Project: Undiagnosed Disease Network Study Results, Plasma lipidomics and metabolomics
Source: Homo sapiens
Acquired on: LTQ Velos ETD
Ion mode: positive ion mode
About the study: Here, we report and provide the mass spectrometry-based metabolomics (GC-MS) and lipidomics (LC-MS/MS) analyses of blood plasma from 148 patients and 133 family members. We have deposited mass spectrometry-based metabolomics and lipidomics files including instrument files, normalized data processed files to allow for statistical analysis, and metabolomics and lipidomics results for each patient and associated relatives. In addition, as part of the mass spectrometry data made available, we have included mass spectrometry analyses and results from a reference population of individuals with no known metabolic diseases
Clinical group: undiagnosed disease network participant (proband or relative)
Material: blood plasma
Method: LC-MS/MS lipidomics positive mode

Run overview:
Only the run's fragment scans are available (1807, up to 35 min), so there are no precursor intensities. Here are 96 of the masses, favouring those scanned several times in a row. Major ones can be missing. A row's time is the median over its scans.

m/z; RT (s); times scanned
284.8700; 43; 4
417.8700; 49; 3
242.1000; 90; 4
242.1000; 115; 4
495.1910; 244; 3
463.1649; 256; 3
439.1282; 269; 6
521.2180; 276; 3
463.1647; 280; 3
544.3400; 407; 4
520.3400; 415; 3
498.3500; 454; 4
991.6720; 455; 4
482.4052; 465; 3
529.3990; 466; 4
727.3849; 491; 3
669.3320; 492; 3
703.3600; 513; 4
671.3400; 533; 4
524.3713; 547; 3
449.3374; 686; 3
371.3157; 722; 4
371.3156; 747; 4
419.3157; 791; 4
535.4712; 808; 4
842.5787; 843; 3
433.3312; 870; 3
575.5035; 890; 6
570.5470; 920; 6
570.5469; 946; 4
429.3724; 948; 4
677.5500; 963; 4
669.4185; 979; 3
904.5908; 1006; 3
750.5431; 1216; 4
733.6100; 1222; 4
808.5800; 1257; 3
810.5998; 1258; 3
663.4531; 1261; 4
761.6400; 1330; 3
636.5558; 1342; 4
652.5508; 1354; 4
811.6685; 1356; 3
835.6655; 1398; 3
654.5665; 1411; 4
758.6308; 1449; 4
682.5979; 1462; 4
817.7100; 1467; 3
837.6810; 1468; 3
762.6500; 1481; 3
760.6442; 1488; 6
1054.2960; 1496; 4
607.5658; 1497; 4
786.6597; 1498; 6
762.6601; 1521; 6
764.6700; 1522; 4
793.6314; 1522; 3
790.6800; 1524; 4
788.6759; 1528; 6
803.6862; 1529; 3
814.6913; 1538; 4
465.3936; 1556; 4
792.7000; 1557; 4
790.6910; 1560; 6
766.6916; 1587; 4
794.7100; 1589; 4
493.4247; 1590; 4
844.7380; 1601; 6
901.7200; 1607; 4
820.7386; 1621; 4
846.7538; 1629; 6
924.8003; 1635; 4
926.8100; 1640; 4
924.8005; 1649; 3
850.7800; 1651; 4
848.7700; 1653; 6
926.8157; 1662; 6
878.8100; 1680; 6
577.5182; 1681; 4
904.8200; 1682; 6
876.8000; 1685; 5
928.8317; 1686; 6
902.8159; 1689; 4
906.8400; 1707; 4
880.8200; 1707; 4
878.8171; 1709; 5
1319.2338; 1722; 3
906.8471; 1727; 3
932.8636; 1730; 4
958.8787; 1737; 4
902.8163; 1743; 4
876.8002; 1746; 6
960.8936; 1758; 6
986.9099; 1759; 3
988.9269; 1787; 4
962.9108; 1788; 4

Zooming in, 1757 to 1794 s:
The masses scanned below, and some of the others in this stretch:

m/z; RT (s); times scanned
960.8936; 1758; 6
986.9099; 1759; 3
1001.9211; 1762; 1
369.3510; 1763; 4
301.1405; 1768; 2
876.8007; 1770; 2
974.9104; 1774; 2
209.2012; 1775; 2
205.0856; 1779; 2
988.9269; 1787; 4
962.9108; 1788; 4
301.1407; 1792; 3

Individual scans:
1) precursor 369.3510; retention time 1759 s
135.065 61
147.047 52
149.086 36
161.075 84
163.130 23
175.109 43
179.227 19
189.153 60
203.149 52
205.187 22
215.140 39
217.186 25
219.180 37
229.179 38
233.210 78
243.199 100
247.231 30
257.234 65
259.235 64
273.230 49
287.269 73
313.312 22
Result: The ion is C27H45+. A better scan would help confirm this. Much of the strong signal is not assigned to this ion.

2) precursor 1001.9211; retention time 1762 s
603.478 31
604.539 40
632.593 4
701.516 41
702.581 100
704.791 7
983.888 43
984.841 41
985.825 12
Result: Tentative composition C63H121N2O6+. Another ion of the same compound would help confirm this.

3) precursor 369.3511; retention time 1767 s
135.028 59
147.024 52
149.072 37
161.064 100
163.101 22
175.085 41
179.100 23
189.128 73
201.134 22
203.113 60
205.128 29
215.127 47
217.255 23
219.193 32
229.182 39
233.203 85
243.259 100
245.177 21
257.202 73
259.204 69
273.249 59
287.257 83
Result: The ion is C27H45+. A better scan would help confirm this. Much of the strong signal is not assigned to this ion.

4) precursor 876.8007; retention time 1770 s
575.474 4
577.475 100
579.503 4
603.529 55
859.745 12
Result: The ion is C55H106NO6+. A better scan would help confirm this.

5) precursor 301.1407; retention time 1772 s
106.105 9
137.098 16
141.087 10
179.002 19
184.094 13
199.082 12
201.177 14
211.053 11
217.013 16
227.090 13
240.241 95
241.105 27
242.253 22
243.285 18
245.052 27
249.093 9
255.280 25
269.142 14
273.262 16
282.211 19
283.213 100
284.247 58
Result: Tentative composition C16H22NaO4+. A better scan would help confirm this. Much of the strong signal is not assigned to this ion.

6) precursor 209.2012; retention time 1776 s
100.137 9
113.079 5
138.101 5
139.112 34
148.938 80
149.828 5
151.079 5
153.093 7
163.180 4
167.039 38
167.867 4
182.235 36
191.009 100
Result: The ion is C13H25N2+. A better scan would help confirm this. Much of the strong signal is not assigned to this ion.

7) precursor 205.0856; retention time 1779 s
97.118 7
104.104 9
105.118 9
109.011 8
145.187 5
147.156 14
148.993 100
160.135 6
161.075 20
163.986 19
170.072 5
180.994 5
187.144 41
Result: The ion is C12H13O3+. A better scan would help confirm this. Much of the strong signal is not assigned to this ion.

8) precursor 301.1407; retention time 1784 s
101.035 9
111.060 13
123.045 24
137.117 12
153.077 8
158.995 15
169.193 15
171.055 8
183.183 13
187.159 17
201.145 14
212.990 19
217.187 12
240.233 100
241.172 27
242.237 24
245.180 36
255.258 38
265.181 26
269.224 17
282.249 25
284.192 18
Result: Tentative composition C16H22NaO4+. A better scan would help confirm this. Much of the strong signal is not assigned to this ion.

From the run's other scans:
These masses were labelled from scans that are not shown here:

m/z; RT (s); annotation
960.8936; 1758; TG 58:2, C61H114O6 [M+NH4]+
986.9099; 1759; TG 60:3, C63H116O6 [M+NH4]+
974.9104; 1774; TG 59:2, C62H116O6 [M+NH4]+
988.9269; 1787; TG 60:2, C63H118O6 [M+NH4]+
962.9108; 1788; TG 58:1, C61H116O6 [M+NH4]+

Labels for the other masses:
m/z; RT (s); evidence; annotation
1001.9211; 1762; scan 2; tentatively C63H121N2O6+
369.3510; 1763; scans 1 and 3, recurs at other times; probably C27H45+ (the spectrum may be mixed) (perhaps background, or a peak's tail)
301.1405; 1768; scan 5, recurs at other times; tentatively C16H22NaO4+ (the spectrum may be mixed) (perhaps background, or a peak's tail)
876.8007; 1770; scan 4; probably C55H106NO6+
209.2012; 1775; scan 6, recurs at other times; probably C13H25N2+ (the spectrum may be mixed) (perhaps background, or a peak's tail)
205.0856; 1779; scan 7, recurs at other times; probably C12H13O3+ (the spectrum may be mixed) (perhaps background, or a peak's tail)
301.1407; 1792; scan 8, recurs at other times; tentatively C16H22NaO4+ (the spectrum may be mixed) (perhaps background, or a peak's tail)